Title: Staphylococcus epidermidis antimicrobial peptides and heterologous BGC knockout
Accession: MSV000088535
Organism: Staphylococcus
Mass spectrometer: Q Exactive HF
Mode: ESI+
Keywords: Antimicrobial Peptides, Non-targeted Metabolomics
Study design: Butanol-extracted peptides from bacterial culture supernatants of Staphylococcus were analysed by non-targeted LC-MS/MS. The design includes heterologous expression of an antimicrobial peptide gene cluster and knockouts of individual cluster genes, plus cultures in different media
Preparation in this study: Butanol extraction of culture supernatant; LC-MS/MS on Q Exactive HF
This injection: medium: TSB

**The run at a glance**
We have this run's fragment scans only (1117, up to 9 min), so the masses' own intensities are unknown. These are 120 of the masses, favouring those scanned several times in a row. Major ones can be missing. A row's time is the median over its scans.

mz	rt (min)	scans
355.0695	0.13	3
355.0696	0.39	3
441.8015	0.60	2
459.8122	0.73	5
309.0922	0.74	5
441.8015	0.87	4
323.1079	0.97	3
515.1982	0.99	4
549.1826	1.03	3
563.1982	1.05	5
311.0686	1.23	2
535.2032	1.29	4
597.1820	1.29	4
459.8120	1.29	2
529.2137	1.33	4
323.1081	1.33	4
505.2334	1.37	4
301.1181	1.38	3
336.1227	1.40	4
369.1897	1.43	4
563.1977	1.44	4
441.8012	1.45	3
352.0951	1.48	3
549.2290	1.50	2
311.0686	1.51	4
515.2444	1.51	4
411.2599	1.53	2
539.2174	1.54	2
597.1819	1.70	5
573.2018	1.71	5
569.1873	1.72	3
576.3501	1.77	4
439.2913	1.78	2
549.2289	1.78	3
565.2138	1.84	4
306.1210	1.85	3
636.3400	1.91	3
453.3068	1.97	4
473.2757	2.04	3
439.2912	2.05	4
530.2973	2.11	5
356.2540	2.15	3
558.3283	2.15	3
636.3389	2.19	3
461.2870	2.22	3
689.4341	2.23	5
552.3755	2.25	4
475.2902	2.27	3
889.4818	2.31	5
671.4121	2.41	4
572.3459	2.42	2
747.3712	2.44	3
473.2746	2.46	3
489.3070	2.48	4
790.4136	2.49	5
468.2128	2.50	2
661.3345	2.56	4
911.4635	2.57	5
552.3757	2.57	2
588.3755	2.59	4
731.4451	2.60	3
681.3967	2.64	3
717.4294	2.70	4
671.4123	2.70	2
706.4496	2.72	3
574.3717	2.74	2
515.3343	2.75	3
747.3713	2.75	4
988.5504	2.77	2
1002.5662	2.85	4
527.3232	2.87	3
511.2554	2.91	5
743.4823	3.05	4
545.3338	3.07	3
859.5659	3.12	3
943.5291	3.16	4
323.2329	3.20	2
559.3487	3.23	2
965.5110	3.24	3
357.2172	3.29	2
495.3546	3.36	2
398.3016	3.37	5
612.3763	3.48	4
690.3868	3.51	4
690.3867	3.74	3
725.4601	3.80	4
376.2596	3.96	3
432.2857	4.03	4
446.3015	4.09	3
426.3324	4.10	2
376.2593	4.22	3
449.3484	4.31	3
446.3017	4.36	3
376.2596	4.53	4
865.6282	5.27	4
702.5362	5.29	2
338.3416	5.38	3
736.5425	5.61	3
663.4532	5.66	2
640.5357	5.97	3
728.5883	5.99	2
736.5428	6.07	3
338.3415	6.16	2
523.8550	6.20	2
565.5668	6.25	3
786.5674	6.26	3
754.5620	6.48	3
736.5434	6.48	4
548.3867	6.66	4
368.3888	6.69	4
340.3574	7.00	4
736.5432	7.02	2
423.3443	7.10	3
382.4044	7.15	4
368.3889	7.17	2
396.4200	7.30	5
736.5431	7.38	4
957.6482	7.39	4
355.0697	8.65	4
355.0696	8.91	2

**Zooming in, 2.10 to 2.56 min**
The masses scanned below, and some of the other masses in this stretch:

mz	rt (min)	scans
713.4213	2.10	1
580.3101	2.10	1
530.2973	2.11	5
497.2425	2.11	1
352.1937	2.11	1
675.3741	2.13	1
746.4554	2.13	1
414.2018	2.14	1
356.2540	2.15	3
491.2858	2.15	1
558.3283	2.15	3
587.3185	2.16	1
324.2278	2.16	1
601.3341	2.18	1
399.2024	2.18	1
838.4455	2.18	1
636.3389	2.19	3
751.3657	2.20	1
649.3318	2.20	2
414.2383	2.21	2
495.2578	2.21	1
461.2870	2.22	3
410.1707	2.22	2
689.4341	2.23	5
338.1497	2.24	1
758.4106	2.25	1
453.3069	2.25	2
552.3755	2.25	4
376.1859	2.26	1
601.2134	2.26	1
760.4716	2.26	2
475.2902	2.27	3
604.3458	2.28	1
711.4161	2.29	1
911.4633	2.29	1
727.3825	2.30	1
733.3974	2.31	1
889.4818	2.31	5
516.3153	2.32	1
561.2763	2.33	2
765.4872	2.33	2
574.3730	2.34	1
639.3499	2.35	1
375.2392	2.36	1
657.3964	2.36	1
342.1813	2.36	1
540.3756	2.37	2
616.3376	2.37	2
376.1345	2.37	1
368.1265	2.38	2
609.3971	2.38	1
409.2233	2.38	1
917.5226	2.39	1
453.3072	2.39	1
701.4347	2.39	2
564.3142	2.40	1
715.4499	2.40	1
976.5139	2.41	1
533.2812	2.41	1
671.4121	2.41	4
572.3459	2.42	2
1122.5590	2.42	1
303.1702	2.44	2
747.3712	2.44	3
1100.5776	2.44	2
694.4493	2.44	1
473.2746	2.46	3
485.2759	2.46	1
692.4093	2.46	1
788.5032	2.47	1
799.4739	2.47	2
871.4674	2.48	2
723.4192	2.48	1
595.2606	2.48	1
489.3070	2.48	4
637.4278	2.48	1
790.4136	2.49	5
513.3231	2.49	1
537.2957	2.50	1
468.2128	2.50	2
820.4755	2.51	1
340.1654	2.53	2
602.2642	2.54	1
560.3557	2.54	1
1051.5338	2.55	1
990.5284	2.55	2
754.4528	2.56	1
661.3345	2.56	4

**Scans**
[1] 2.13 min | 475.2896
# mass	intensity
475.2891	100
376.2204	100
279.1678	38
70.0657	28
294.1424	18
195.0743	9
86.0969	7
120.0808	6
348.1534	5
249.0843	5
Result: Ion C23H40N4NaO5+, likely [M+Na]+ of C23H40N4O5; structure open.

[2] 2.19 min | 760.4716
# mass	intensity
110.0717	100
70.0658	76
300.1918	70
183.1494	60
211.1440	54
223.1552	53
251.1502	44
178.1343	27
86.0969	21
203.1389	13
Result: Ion C37H62N9O8+, likely [M+H]+ of C37H61N9O8; structure open. (p = 0.93). Class: Polypeptides.
Fragment ions: 70.0658: C4H8N+; 86.0969: C5H12N+; 110.0717: C5H8N3+; 178.1343: C10H16N3+; 183.1494: C10H19N2O+; 203.1389: C9H19N2O3+; 211.1440: C11H19N2O2+; 300.1918: C14H26N3O4+

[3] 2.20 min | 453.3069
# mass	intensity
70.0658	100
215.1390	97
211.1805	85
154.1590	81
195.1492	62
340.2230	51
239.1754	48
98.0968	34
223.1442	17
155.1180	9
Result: Appears at about the same time as scan 1, and the two masses fit one molecule, C23H40N4O5, as [M+Na]+ there and [M+H]+ here. That would make the ion C23H41N4O5+.
Fragment ions: 70.0658: C4H8N+; 98.0968: C6H12N+; 154.1590: C10H20N+; 155.1180: C8H15N2O+; 195.1492: C11H19N2O+; 211.1805: C12H23N2O+; 215.1390: C10H19N2O3+; 223.1442: C12H19N2O2+; 239.1754: C13H23N2O2+; 340.2230: C17H30N3O4+

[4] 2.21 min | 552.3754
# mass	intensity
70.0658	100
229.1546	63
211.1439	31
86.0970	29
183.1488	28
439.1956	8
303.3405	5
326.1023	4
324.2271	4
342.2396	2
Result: Ion C28H50N5O6+, likely [M+H]+ of C28H49N5O6; structure open. (p = 0.99). Class: Carboxylic acids and derivatives.
Possible structures for C28H49N5O6 [M+H]+ (probability): 0.22 CC(C)CC(N)C(=O)N1CCCC1C(=O)NC(CC(C)C)C(=O)N1CCCC1C(=O)NC(CC(C)C)C(=O)O; 0.14 CCC(C)C(N)C(=O)N1CCCC1C(=O)NC(C(=O)N1CCCC1C(=O)NC(C(=O)O)C(C)CC)C(C)CC (in silico); 0.64 something else
Fragment ions: 70.0658: C4H8N+; 86.0970: C5H12N+; 183.1488: C10H19N2O+; 211.1439: C11H19N2O2+; 229.1546: C11H21N2O3+

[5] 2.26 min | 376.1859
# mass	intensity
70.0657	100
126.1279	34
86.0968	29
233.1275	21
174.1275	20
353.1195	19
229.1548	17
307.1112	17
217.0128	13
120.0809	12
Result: Low-mass fragments fit 126.1279 C8H16N+, 120.0809 C8H10N+, 86.0968 C5H12N+, 70.0657 C4H8N+. Commonly read as 86.0968 (leucine or isoleucine immonium), 70.0657 (proline immonium), though other structures fit.

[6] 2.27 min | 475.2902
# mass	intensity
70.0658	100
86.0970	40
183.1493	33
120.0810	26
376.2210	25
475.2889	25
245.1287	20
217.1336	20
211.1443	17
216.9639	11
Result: Ion C25H39N4O5+, likely [M+H]+ of C25H38N4O5; structure open. (p = 0.99). Class: Polypeptides.
Possible structures for C25H38N4O5 [M+H]+ (probability): 0.08 CCC(C)C(NC(=O)C1CCCN1C(=O)C(N)Cc1ccccc1)C(=O)NC(C(=O)O)C(C)C; 0.07 CC(C)CC(NC(=O)C1CCCN1C(=O)C(N)Cc1ccccc1)C(=O)NC(C(=O)O)C(C)C (in silico); 0.85 something else
Fragment ions: 70.0658: C4H8N+; 86.0970: C5H12N+; 120.0810: C8H10N+; 183.1493: C10H19N2O+; 211.1443: C11H19N2O2+; 217.1336: C13H17N2O+; 245.1287: C14H17N2O2+; 475.2889: precursor

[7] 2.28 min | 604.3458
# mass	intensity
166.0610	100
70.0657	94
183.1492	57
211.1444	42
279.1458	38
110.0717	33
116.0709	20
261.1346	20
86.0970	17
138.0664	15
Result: Ion C29H46N7O7+, likely [M+H]+ of C29H45N7O7; structure open. (p = 0.99). Class: Polypeptides.
Fragment ions: 70.0657: C4H8N+; 86.0970: C5H12N+; 110.0717: C5H8N3+; 116.0709: C5H10NO2+; 138.0664: C6H8N3O+; 166.0610: C7H8N3O2+; 183.1492: C10H19N2O+; 211.1444: C11H19N2O2+; 279.1458: C13H19N4O3+

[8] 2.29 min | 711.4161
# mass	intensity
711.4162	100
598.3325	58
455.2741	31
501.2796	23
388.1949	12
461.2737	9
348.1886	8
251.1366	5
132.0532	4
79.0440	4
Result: Ion C34H56N8NaO7+, likely [M+Na]+ of C34H56N8O7; structure open. (p = 0.97).
Possible structures for C34H56N8O7 [M+Na]+ (probability): 0.27 CC(C)CC(NC(=O)C1CCCN1C(=O)C(CC(C)C)NC(=O)C1CCCN1C(=O)C(CC(C)C)NC(=O)C(N)Cc1cnc[nH]1)C(=O)O; 0.73 something else
Fragment ions: 132.0532: C5H7N3Na+; 348.1886: C13H26N5O6+; 388.1949: C14H26N7O6+; 598.3325: C28H45N7NaO6+; 711.4162: precursor

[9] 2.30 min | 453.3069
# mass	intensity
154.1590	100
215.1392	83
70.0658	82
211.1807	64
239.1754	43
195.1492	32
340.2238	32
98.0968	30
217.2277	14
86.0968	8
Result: Elutes with scan 1, and the two masses fit one molecule, C23H40N4O5, as [M+Na]+ there and [M+H]+ here. That would make the ion C23H41N4O5+.
Fragment ions: 70.0658: C4H8N+; 86.0968: C5H12N+; 98.0968: C6H12N+; 154.1590: C10H20N+; 195.1492: C11H19N2O+; 211.1807: C12H23N2O+; 215.1392: C10H19N2O3+; 217.2277: C12H29N2O+; 239.1754: C13H23N2O2+; 340.2238: C17H30N3O4+

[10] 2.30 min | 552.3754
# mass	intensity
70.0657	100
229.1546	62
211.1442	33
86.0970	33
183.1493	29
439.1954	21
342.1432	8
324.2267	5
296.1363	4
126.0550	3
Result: Ion C28H50N5O6+, likely [M+H]+ of C28H49N5O6; structure open. (p = 0.98). Class: Carboxylic acids and derivatives.
Possible structures for C28H49N5O6 [M+H]+ (probability): 0.22 CC(C)CC(N)C(=O)N1CCCC1C(=O)NC(CC(C)C)C(=O)N1CCCC1C(=O)NC(CC(C)C)C(=O)O; 0.14 CCC(C)C(N)C(=O)N1CCCC1C(=O)NC(C(=O)N1CCCC1C(=O)NC(C(=O)O)C(C)CC)C(C)CC (in silico); 0.64 something else
Fragment ions: 70.0657: C4H8N+; 86.0970: C5H12N+; 183.1493: C10H19N2O+; 211.1442: C11H19N2O2+; 229.1546: C11H21N2O3+; 296.1363: C12H18N5O4+

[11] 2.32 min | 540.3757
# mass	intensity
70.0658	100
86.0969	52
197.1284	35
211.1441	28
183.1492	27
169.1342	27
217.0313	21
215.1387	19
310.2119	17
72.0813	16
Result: Ion C27H50N5O6+, likely [M+H]+ of C27H49N5O6; structure open. (p = 0.81).
Possible structures for C27H49N5O6 [M+H]+ (probability): 0.11 CCC(C)C(NC(=O)C(NC(=O)C1CCCN1)C(C)C)C(=O)NC(C(=O)NC(C(=O)O)C(C)C)C(C)CC (in silico); 0.04 CCC(C)C(NC(=O)C(CC(C)C)NC(=O)C(N)C(C)C)C(=O)NC(C(=O)N1CCCC1C(=O)O)C(C)C; 0.85 something else
Fragment ions: 70.0658: C4H8N+; 72.0813: C4H10N+; 86.0969: C5H12N+; 169.1342: C9H17N2O+; 183.1492: C10H19N2O+; 197.1284: C10H17N2O2+; 211.1441: C11H19N2O2+; 215.1387: C10H19N2O3+

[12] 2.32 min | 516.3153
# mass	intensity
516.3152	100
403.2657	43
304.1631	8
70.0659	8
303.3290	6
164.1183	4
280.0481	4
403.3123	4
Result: Best ion formula, uncertain: C25H43N5NaO5+. Another ion of the same compound would help confirm this.

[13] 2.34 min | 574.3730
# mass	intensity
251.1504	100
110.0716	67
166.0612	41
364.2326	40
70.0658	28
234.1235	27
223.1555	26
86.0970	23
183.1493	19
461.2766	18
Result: Ion C29H48N7O5+, likely [M+H]+ of C29H47N7O5; structure open. (p = 0.90). Class: Carboxylic acids and derivatives.
Fragment ions: 70.0658: C4H8N+; 86.0970: C5H12N+; 110.0716: C5H8N3+; 166.0612: C7H8N3O2+; 183.1493: C10H19N2O+; 234.1235: C12H16N3O2+; 251.1504: C12H19N4O2+; 461.2766: C24H37N4O5+

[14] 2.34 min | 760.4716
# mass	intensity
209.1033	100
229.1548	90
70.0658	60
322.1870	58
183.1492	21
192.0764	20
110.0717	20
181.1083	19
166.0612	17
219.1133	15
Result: Ion C37H62N9O8+, likely [M+H]+ of C37H61N9O8; structure open. (p = 0.82). Class: Polypeptides. This scan alone may not settle the call.
Fragment ions: 70.0658: C4H8N+; 110.0717: C5H8N3+; 166.0612: C7H8N3O2+; 183.1492: C10H19N2O+; 192.0764: C9H10N3O2+; 219.1133: C12H15N2O2+; 229.1548: C11H21N2O3+; 322.1870: C14H28NO7+

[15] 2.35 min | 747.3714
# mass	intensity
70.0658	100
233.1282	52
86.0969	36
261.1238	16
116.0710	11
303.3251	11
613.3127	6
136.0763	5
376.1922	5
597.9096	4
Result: Ion C39H51N6O9+, likely [M+H]+ of C39H50N6O9; structure open. (p = 0.96).
Possible structures for C39H50N6O9 [M+H]+ (probability): 0.10 CC(C)CC(NC(=O)C(Cc1ccccc1)NC(=O)C1CCC(=O)N1)C(=O)N1CCCC1C(=O)NC(Cc1ccc(O)cc1)C(=O)N1CCCC1C(=O)O (in silico); 0.90 something else
Fragment ions: 70.0658: C4H8N+; 86.0969: C5H12N+; 116.0710: C5H10NO2+; 136.0763: C8H10NO+; 233.1282: C13H17N2O2+; 261.1238: C14H17N2O3+; 376.1922: C24H26NO3+; 613.3127: C33H45N2O9+

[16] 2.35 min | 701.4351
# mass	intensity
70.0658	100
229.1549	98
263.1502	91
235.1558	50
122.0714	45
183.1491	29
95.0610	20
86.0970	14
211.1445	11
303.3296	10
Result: Ion C35H57N8O7+, likely [M+H]+ of C35H56N8O7; structure open. (p = 0.73).
Fragment ions: 70.0658: C4H8N+; 86.0970: C5H12N+; 95.0610: C5H7N2+; 122.0714: C6H8N3+; 183.1491: C10H19N2O+; 211.1445: C11H19N2O2+; 229.1549: C11H21N2O3+; 235.1558: C12H19N4O+

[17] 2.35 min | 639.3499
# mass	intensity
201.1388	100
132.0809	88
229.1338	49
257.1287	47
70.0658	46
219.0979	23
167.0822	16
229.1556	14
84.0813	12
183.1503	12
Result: Ion C33H47N6O7+, likely [M+H]+ of C33H46N6O7; structure open. (p = 0.94).
Fragment ions: 70.0658: C4H8N+; 84.0813: C5H10N+; 132.0809: C9H10N+; 167.0822: C8H11N2O2+; 183.1503: C10H19N2O+; 201.1388: C13H17N2+; 219.0979: C8H15N2O5+; 229.1338: C14H17N2O+; 229.1556: C11H21N2O3+; 257.1287: C15H17N2O2+

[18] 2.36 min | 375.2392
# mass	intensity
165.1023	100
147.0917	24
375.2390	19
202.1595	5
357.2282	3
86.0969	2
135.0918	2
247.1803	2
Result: Tentative formulas, best first: C20H31N4O3+ 0.88. The first would be C20H30N4O3 as [M+H]+. Assuming C20H31N4O3+: peaks explained: 202.1595 C14H20N+, 165.1023 C9H13N2O+, 147.0917 C9H11N2+.

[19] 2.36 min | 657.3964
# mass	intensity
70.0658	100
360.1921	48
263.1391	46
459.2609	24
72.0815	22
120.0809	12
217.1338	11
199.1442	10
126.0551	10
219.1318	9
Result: [M+H]+ of C34H52N6O7; a weak lead is CC(C)C(N)C(=O)NC(C(=O)NC(C(=O)N1CCCC1C(=O)N1CCCC1C(=O)NC(Cc1ccccc1)C(=O)O)C(C)C)C(C)C or something close to it. (p = 0.64). Class: Polypeptides.
Fragment ions: 70.0658: C4H8N+; 72.0815: C4H10N+; 120.0809: C8H10N+; 126.0551: C6H8NO2+; 199.1442: C10H19N2O2+; 217.1338: C13H17N2O+; 263.1391: C14H19N2O3+; 360.1921: C19H26N3O4+; 459.2609: C24H35N4O5+

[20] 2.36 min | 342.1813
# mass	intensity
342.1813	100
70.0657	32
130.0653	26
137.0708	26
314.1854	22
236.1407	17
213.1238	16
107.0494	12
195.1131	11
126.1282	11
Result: Best ion formula, uncertain: C19H24N3O3+. (p = 0.57).
Fragment ions: 70.0657: C4H8N+; 107.0494: C7H7O+; 126.1282: C8H16N+; 130.0653: C9H8N+; 137.0708: C7H9N2O+; 195.1131: C10H15N2O2+; 213.1238: C10H17N2O3+; 236.1407: C12H18N3O2+; 342.1813: precursor

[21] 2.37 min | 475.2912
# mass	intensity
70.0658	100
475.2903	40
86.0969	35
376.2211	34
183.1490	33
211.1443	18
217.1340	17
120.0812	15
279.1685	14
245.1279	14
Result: Ion C25H39N4O5+, likely [M+H]+ of C25H38N4O5; structure open. (p = 0.98). Class: Polypeptides.
Possible structures for C25H38N4O5 [M+H]+ (probability): 0.08 CCC(C)C(NC(=O)C1CCCN1C(=O)C(N)Cc1ccccc1)C(=O)NC(C(=O)O)C(C)C; 0.07 CC(C)CC(NC(=O)C1CCCN1C(=O)C(N)Cc1ccccc1)C(=O)NC(C(=O)O)C(C)C (in silico); 0.85 something else
Fragment ions: 70.0658: C4H8N+; 86.0969: C5H12N+; 120.0812: C8H10N+; 183.1490: C10H19N2O+; 211.1443: C11H19N2O2+; 217.1340: C13H17N2O+; 475.2903: precursor

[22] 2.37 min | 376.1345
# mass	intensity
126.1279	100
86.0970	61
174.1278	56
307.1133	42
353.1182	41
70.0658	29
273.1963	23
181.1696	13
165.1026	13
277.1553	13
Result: Low-mass fragments fit 174.1278 C12H16N+, 165.1026 C9H13N2O+, 126.1279 C8H16N+, 86.0970 C5H12N+, 70.0658 C4H8N+. Commonly read as 86.0970 (leucine or isoleucine immonium), 70.0658 (proline immonium), though other structures fit.

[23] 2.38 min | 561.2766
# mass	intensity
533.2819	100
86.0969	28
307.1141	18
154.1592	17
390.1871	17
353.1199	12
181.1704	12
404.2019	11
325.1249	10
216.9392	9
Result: Low-mass fragments fit 154.1592 C10H20N+, 86.0969 C5H12N+. Commonly read as 86.0969 (leucine or isoleucine immonium), though other structures fit.

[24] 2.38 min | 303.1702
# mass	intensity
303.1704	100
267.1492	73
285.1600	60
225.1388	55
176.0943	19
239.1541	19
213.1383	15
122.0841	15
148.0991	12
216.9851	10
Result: Ion C17H23N2O3+, likely [M+H]+ of C17H22N2O3; structure open. (p = 0.99).
Fragment ions: 122.0841: C7H10N2+•; 148.0991: C9H12N2+•; 176.0943: C10H12N2O+•; 213.1383: C14H17N2+ (loss of C3H6O3); 225.1388: C15H17N2+ (loss of C2H6O3); 239.1541: C16H19N2+ (loss of CH2O2 + H2O); 267.1492: C17H19N2O+ (loss of 2 H2O); 285.1600: C17H21N2O2+ (loss of H2O); 303.1704: precursor

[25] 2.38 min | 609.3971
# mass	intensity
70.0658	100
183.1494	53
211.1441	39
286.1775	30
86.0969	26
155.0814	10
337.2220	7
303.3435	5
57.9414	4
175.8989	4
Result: Ion C30H53N6O7+, likely [M+H]+ of C30H52N6O7; structure open. (p = 0.94). Class: Polypeptides.
Fragment ions: 70.0658: C4H8N+; 86.0969: C5H12N+; 155.0814: C7H11N2O2+; 183.1494: C10H19N2O+; 211.1441: C11H19N2O2+; 286.1775: C13H24N3O4+

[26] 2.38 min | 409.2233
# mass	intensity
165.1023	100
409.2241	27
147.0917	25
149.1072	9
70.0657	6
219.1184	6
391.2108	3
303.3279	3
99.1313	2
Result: Ion C23H29N4O3+, likely [M+H]+ of C23H28N4O3; structure open. (p = 0.78).
Possible structures for C23H28N4O3 [M+H]+ (probability): 0.08 Cc1c(C2CCC(=O)NC2=O)cccc1N1CCN(c2ccc(C)n(C)c2=O)CC1; 0.03 O=C(NCc1cccnc1N1CCOCC1)C(c1ccccc1)N1CCCCC1=O; 0.89 something else
Fragment ions: 70.0657: C4H8N+; 147.0917: C9H11N2+; 149.1072: C9H13N2+; 165.1023: C9H13N2O+; 219.1184: C17H15+; 409.2241: precursor

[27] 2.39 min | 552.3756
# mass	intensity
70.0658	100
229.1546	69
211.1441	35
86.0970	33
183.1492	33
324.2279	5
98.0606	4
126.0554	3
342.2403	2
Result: Ion C28H50N5O6+, likely [M+H]+ of C28H49N5O6; structure open. (p = 0.99).
Possible structures for C28H49N5O6 [M+H]+ (probability): 0.22 CC(C)CC(N)C(=O)N1CCCC1C(=O)NC(CC(C)C)C(=O)N1CCCC1C(=O)NC(CC(C)C)C(=O)O; 0.14 CCC(C)C(N)C(=O)N1CCCC1C(=O)NC(C(=O)N1CCCC1C(=O)NC(C(=O)O)C(C)CC)C(C)CC (in silico); 0.64 something else
Fragment ions: 70.0658: C4H8N+; 86.0970: C5H12N+; 183.1492: C10H19N2O+; 211.1441: C11H19N2O2+; 229.1546: C11H21N2O3+

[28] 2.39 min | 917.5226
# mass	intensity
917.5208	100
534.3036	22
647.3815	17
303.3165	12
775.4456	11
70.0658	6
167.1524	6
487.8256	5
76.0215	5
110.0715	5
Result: Low-mass fragments fit 110.0715 C5H8N3+, 70.0658 C4H8N+. Commonly read as 110.0715 (histidine immonium), 70.0658 (proline immonium), though other structures fit.

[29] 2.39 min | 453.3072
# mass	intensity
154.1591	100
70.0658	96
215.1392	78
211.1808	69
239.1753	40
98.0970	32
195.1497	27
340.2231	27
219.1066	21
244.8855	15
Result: Ion C23H41N4O5+, likely [M+H]+ of C23H40N4O5; structure open. (p = 0.93).
Fragment ions: 70.0658: C4H8N+; 98.0970: C6H12N+; 154.1591: C10H20N+; 195.1497: C11H19N2O+; 211.1808: C12H23N2O+; 215.1392: C10H19N2O3+; 239.1753: C13H23N2O2+; 340.2231: C17H30N3O4+

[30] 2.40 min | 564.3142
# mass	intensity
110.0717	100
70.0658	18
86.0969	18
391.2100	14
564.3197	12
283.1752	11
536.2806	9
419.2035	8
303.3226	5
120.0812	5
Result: Low-mass fragments fit 110.0717 C5H8N3+, 86.0969 C5H12N+, 70.0658 C4H8N+. Commonly read as 110.0717 (histidine immonium), 86.0969 (leucine or isoleucine immonium), 70.0658 (proline immonium), though other structures fit.

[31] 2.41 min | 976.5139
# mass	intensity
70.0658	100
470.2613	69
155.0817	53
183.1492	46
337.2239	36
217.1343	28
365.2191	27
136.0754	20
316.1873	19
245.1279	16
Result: Ion C49H70N9O12+, likely [M+H]+ of C49H69N9O12; structure open. (p = 0.94). Class: Carboxylic acids and derivatives.
Possible structures for C49H69N9O12 [M+H]+ (probability): 0.11 CCC(C)C(NC(=O)C1CCCN1C(=O)CNC(=O)C1CCCN1C(=O)C(Cc1ccccc1)NC(=O)C1CCCN1C(=O)C(NC(=O)C(N)Cc1ccc(O)cc1)C(C)C)C(=O)NC(CO)C(=O)O (in silico); 0.89 something else
Fragment ions: 70.0658: C4H8N+; 136.0754: C8H10NO+; 155.0817: C7H11N2O2+; 183.1492: C10H19N2O+; 217.1343: C13H17N2O+; 245.1279: C12H15N5O+•; 316.1873: C14H26N3O5+; 365.2191: C18H29N4O4+

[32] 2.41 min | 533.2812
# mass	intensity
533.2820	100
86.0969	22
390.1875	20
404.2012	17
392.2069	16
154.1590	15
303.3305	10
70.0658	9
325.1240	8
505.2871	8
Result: Neutral losses: CO to 505.2871. Low-mass fragments fit 154.1590 C10H20N+, 86.0969 C5H12N+, 70.0658 C4H8N+. Commonly read as 86.0969 (leucine or isoleucine immonium), 70.0658 (proline immonium), though other structures fit.

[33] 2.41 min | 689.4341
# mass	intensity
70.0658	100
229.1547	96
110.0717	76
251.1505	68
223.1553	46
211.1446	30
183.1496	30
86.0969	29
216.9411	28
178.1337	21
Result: Appears at about the same time as scan 8, and together they fit one molecule, C34H56N8O7, as [M+Na]+ there and [M+H]+ here. [M+H]+ of C34H56N8O7; a weak lead is CC(C)CC(N)C(=O)NC(Cc1cnc[nH]1)C(=O)NC(CC(C)C)C(=O)N1CCCC1C(=O)NC(CC(C)C)C(=O)N1CCCC1C(=O)O or something close to it. (p = 0.62).
Fragment ions: 70.0658: C4H8N+; 86.0969: C5H12N+; 110.0717: C5H8N3+; 178.1337: C10H16N3+; 183.1496: C10H19N2O+; 211.1446: C11H19N2O2+; 229.1547: C11H21N2O3+

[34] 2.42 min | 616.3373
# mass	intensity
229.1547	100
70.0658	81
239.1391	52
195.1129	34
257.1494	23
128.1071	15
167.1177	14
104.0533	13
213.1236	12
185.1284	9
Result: Low-mass fragments fit 128.1071 C7H14NO+, 70.0658 C4H8N+. Commonly read as 70.0658 (proline immonium), though other structures fit.

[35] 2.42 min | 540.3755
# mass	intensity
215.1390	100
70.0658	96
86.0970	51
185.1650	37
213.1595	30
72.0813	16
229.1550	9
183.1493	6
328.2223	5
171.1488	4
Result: Ion C27H50N5O6+, likely [M+H]+ of C27H49N5O6; structure open. (p = 0.97).
Fragment ions: 70.0658: C4H8N+; 72.0813: C4H10N+; 86.0970: C5H12N+; 171.1488: C9H19N2O+; 183.1493: C10H19N2O+; 185.1650: C10H21N2O+; 213.1595: C11H21N2O2+; 215.1390: C10H19N2O3+; 229.1550: C11H21N2O3+

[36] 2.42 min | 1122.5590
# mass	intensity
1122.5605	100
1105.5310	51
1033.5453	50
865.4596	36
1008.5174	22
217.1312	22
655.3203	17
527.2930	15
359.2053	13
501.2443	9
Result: Ion C55H77N11NaO13+, likely [M+Na]+ of C55H77N11O13; structure open. (p = 0.90). Class: Carboxylic acids and derivatives. Another ion of the same compound would help confirm this.
Fragment ions: 217.1312: C11H18N2NaO+; 1122.5605: precursor

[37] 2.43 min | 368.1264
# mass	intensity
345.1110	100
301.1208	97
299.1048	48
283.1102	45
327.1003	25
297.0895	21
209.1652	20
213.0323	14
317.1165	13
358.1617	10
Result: Likely iron adduct ion: FeC15H26N3O4+. (p = 0.84)

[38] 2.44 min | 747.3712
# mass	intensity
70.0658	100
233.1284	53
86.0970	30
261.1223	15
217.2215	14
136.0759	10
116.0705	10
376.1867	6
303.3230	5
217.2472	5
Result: Ion formula C39H51N6O9+; adduct and structure open. (p = 0.98). Class: Polypeptides.
Fragment ions: 70.0658: C4H8N+; 86.0970: C5H12N+; 116.0705: C5H10NO2+; 136.0759: C8H10NO+; 233.1284: C13H17N2O2+; 303.3230: C15H39N6+

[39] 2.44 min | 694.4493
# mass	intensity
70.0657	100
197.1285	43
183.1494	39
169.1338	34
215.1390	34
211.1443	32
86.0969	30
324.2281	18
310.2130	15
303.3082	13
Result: Low-mass fragments fit 169.1338 C9H17N2O+, 86.0969 C5H12N+, 70.0657 C4H8N+. Commonly read as 86.0969 (leucine or isoleucine immonium), 70.0657 (proline immonium), though other structures fit.

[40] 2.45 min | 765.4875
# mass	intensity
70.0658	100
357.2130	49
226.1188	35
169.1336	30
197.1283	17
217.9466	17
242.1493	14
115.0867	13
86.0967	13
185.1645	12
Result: Ion C37H65N8O9+, likely [M+H]+ of C37H64N8O9; structure open. (p = 0.93).
Fragment ions: 70.0658: C4H8N+; 86.0967: C5H12N+; 115.0867: C5H11N2O+; 169.1336: C9H17N2O+; 185.1645: C10H21N2O+; 197.1283: C10H17N2O2+; 226.1188: C10H16N3O3+; 242.1493: C9H18N6O2+•; 357.2130: C15H33O9+

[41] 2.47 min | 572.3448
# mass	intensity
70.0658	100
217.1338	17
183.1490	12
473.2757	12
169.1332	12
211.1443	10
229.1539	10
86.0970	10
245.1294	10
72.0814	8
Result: [M+H]+ of C30H45N5O6; a weak lead is CC(C)CC(NC(=O)C(Cc1ccccc1)NC(=O)C1CCCN1C(=O)C1CCCN1C(=O)C(N)C(C)C)C(=O)O or something close to it. (p = 0.56). Class: Polypeptides.
Fragment ions: 70.0658: C4H8N+; 72.0814: C4H10N+; 86.0970: C5H12N+; 169.1332: C9H17N2O+; 183.1490: C10H19N2O+; 211.1443: C11H19N2O2+; 217.1338: C13H17N2O+; 245.1294: C14H17N2O2+; 473.2757: C25H37N4O5+ (loss of C5H9NO)

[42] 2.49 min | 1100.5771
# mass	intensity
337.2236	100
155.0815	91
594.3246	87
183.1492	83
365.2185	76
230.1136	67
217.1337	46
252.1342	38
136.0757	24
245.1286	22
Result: Elutes with scan 36, and the two masses fit one molecule, C55H77N11O13, as [M+Na]+ there and [M+H]+ here. [M+H]+ of C55H77N11O13; a weak lead is CCC(C)C(NC(=O)C1CCCN1C(=O)CNC(=O)C1CCCN1C(=O)C(Cc1ccccc1)NC(=O)C1CCCN1C(=O)C(Cc1ccc(O)cc1)NC(=O)C(N)C(C)C)C(=O)N1CCCC1C(=O)NC(CC(N)=O)C(=O)O or something close to it. (p = 0.51). Class: Carboxylic acids and derivatives.
Possible structures for C55H77N11O13 [M+H]+ (probability): 0.20 CCC(C)C(NC(=O)C1CCCN1C(=O)CNC(=O)C1CCCN1C(=O)C(Cc1ccccc1)NC(=O)C1CCCN1C(=O)C(Cc1ccc(O)cc1)NC(=O)C(N)C(C)C)C(=O)N1CCCC1C(=O)NC(CC(N)=O)C(=O)O; 0.80 something else
Fragment ions: 136.0757: C8H10NO+; 155.0815: C7H11N2O2+; 183.1492: C10H19N2O+; 217.1337: C13H17N2O+; 230.1136: C9H16N3O4+; 245.1286: C14H17N2O2+; 252.1342: C12H18N3O3+

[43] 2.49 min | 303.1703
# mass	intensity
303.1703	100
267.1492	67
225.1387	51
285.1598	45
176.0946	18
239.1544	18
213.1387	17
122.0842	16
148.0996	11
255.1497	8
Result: Ion C17H23N2O3+, likely [M+H]+ of C17H22N2O3; structure open. (p = 0.99).
Fragment ions: 122.0842: C7H10N2+•; 148.0996: C9H12N2+•; 176.0946: C10H12N2O+•; 213.1387: C14H17N2+ (loss of C3H6O3); 225.1387: C15H17N2+ (loss of C2H6O3); 239.1544: C16H19N2+ (loss of CH2O2 + H2O); 255.1497: C16H19N2O+ (loss of CH4O2); 267.1492: C17H19N2O+ (loss of 2 H2O); 285.1598: C17H21N2O2+ (loss of H2O); 303.1703: precursor

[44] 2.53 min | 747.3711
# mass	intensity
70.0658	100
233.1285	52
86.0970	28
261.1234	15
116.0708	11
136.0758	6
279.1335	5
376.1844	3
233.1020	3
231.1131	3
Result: Ion formula C39H51N6O9+; adduct and structure open. (p = 0.98). Class: Polypeptides.
Fragment ions: 70.0658: C4H8N+; 86.0970: C5H12N+; 116.0708: C5H10NO2+; 136.0758: C8H10NO+; 233.1285: C13H17N2O2+; 261.1234: C14H17N2O3+

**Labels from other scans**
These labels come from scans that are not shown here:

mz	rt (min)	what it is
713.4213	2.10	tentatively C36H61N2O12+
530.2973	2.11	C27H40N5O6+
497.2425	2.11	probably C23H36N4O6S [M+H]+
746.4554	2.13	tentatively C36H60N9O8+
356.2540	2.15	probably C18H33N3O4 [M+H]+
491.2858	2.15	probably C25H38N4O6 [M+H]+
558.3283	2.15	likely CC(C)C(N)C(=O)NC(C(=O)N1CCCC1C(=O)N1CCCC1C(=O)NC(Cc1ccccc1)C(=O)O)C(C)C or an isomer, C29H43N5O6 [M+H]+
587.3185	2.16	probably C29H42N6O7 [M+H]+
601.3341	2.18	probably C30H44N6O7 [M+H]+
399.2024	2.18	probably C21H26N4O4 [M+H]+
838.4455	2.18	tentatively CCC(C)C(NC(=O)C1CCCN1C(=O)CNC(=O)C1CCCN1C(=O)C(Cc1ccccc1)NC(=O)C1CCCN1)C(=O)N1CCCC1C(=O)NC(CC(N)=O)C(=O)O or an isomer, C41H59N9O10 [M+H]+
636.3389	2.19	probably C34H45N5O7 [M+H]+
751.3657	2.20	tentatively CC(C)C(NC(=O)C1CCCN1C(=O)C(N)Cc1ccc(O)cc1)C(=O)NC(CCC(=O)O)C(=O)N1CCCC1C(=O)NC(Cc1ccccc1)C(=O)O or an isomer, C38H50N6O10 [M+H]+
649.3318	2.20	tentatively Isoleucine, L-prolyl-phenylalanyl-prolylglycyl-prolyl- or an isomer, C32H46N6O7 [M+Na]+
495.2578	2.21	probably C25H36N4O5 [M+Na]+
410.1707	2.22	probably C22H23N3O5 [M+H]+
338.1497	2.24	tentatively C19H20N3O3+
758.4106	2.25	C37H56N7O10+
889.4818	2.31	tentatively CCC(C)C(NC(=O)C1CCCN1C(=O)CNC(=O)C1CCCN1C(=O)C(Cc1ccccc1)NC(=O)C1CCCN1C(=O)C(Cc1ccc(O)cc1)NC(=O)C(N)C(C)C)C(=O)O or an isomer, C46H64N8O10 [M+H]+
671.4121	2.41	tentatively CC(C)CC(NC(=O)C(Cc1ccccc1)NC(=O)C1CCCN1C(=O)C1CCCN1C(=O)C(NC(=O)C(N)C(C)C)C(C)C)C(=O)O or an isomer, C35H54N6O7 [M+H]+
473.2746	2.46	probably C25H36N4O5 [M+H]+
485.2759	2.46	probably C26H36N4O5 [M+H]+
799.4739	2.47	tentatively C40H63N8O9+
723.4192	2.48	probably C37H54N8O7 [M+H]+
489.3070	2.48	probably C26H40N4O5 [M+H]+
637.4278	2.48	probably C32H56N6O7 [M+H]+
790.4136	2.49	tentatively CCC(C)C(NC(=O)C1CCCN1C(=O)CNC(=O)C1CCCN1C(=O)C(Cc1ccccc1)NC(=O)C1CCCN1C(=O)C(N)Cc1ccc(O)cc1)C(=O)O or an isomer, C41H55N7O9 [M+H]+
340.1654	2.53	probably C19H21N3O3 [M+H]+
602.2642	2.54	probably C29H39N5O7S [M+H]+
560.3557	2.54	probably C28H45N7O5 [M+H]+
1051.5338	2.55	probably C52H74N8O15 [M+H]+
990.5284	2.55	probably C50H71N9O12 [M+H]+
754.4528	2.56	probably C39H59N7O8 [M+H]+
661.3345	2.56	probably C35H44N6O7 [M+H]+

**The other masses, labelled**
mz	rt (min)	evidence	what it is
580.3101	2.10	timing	probably [M+Na]+ of the molecule that gives 558.3283 (C29H43N5O6)
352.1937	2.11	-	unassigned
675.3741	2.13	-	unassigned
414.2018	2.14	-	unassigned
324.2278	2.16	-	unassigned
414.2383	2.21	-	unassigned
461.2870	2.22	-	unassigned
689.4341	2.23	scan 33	tentatively CC(C)CC(N)C(=O)NC(Cc1cnc[nH]1)C(=O)NC(CC(C)C)C(=O)N1CCCC1C(=O)NC(CC(C)C)C(=O)N1CCCC1C(=O)O or an isomer, C34H56N8O7 [M+H]+
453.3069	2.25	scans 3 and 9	probably C23H40N4O5 [M+H]+
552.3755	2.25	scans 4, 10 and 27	probably C28H49N5O6 [M+H]+
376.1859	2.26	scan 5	unassigned
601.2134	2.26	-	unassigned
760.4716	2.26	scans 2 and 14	probably C37H61N9O8 [M+H]+
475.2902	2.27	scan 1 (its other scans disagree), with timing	probably [M+Na]+ of the molecule that gives 453.3069 (C23H40N4O5)
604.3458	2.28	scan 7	probably C29H45N7O7 [M+H]+
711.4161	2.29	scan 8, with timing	probably [M+Na]+ of the molecule that gives 689.4341 (C34H56N8O7)
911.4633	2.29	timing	probably [M+Na]+ of the molecule that gives 889.4818 (C46H64N8O10)
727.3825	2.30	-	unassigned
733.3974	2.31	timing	probably [M+2Na-H]+ of the molecule that gives 689.4341 (C34H56N8O7)
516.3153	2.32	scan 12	tentatively C25H43N5NaO5+
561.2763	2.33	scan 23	unassigned
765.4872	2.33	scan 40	probably C37H64N8O9 [M+H]+
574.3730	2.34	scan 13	probably C29H47N7O5 [M+H]+
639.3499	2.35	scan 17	probably C33H46N6O7 [M+H]+
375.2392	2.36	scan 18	unassigned
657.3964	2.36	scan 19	tentatively CC(C)C(N)C(=O)NC(C(=O)NC(C(=O)N1CCCC1C(=O)N1CCCC1C(=O)NC(Cc1ccccc1)C(=O)O)C(C)C)C(C)C or an isomer, C34H52N6O7 [M+H]+
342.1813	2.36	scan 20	tentatively C19H24N3O3+
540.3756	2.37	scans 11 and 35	probably C27H49N5O6 [M+H]+
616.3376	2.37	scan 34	unassigned
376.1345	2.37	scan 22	unassigned
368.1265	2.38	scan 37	probably an iron adduct ion
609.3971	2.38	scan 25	probably C30H52N6O7 [M+H]+
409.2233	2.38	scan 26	probably C23H28N4O3 [M+H]+
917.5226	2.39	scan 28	unassigned
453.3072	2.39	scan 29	probably C23H40N4O5 [M+H]+
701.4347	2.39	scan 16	probably C35H56N8O7 [M+H]+
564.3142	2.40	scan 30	unassigned
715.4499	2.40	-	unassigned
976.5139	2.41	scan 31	probably C49H69N9O12 [M+H]+
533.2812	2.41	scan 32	unassigned
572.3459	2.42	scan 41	tentatively CC(C)CC(NC(=O)C(Cc1ccccc1)NC(=O)C1CCCN1C(=O)C1CCCN1C(=O)C(N)C(C)C)C(=O)O or an isomer, C30H45N5O6 [M+H]+
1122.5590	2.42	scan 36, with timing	probably [M+Na]+ of the molecule that gives 1100.5776 (C55H77N11O13)
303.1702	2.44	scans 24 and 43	probably C17H22N2O3 [M+H]+
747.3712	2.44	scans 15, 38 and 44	probably C39H50N6O9 [M+H]+
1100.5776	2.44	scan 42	tentatively CCC(C)C(NC(=O)C1CCCN1C(=O)CNC(=O)C1CCCN1C(=O)C(Cc1ccccc1)NC(=O)C1CCCN1C(=O)C(Cc1ccc(O)cc1)NC(=O)C(N)C(C)C)C(=O)N1CCCC1C(=O)NC(CC(N)=O)C(=O)O or an isomer, C55H77N11O13 [M+H]+
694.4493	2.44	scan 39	unassigned
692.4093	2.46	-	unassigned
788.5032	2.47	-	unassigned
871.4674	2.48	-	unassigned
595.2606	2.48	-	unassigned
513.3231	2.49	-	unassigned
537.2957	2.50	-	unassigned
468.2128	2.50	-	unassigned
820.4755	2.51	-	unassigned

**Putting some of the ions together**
- At 2.15 min, 2 masses probably come from one molecule, likely CC(C)C(N)C(=O)NC(C(=O)N1CCCC1C(=O)N1CCCC1C(=O)NC(Cc1ccccc1)C(=O)O)C(C)C or an isomer (C29H43N5O6): 558.3283 [M+H]+ and 580.3101 [M+Na]+.
- At 2.23 min, 3 masses probably come from one molecule, tentatively CC(C)CC(N)C(=O)NC(Cc1cnc[nH]1)C(=O)NC(CC(C)C)C(=O)N1CCCC1C(=O)NC(CC(C)C)C(=O)N1CCCC1C(=O)O or an isomer (C34H56N8O7): 689.4341 [M+H]+, 711.4161 [M+Na]+ and 733.3974 [M+2Na-H]+.
- At 2.25 min, 2 masses probably come from one molecule, C23H40N4O5: 453.3069 [M+H]+ and 475.2902 [M+Na]+.
- At 2.31 min, 2 masses probably come from one molecule, tentatively CCC(C)C(NC(=O)C1CCCN1C(=O)CNC(=O)C1CCCN1C(=O)C(Cc1ccccc1)NC(=O)C1CCCN1C(=O)C(Cc1ccc(O)cc1)NC(=O)C(N)C(C)C)C(=O)O or an isomer (C46H64N8O10): 889.4818 [M+H]+ and 911.4633 [M+Na]+.
- At 2.44 min, 2 masses probably come from one molecule, tentatively CCC(C)C(NC(=O)C1CCCN1C(=O)CNC(=O)C1CCCN1C(=O)C(Cc1ccccc1)NC(=O)C1CCCN1C(=O)C(Cc1ccc(O)cc1)NC(=O)C(N)C(C)C)C(=O)N1CCCC1C(=O)NC(CC(N)=O)C(=O)O or an isomer (C55H77N11O13): 1100.5776 [M+H]+ and 1122.5590 [M+Na]+.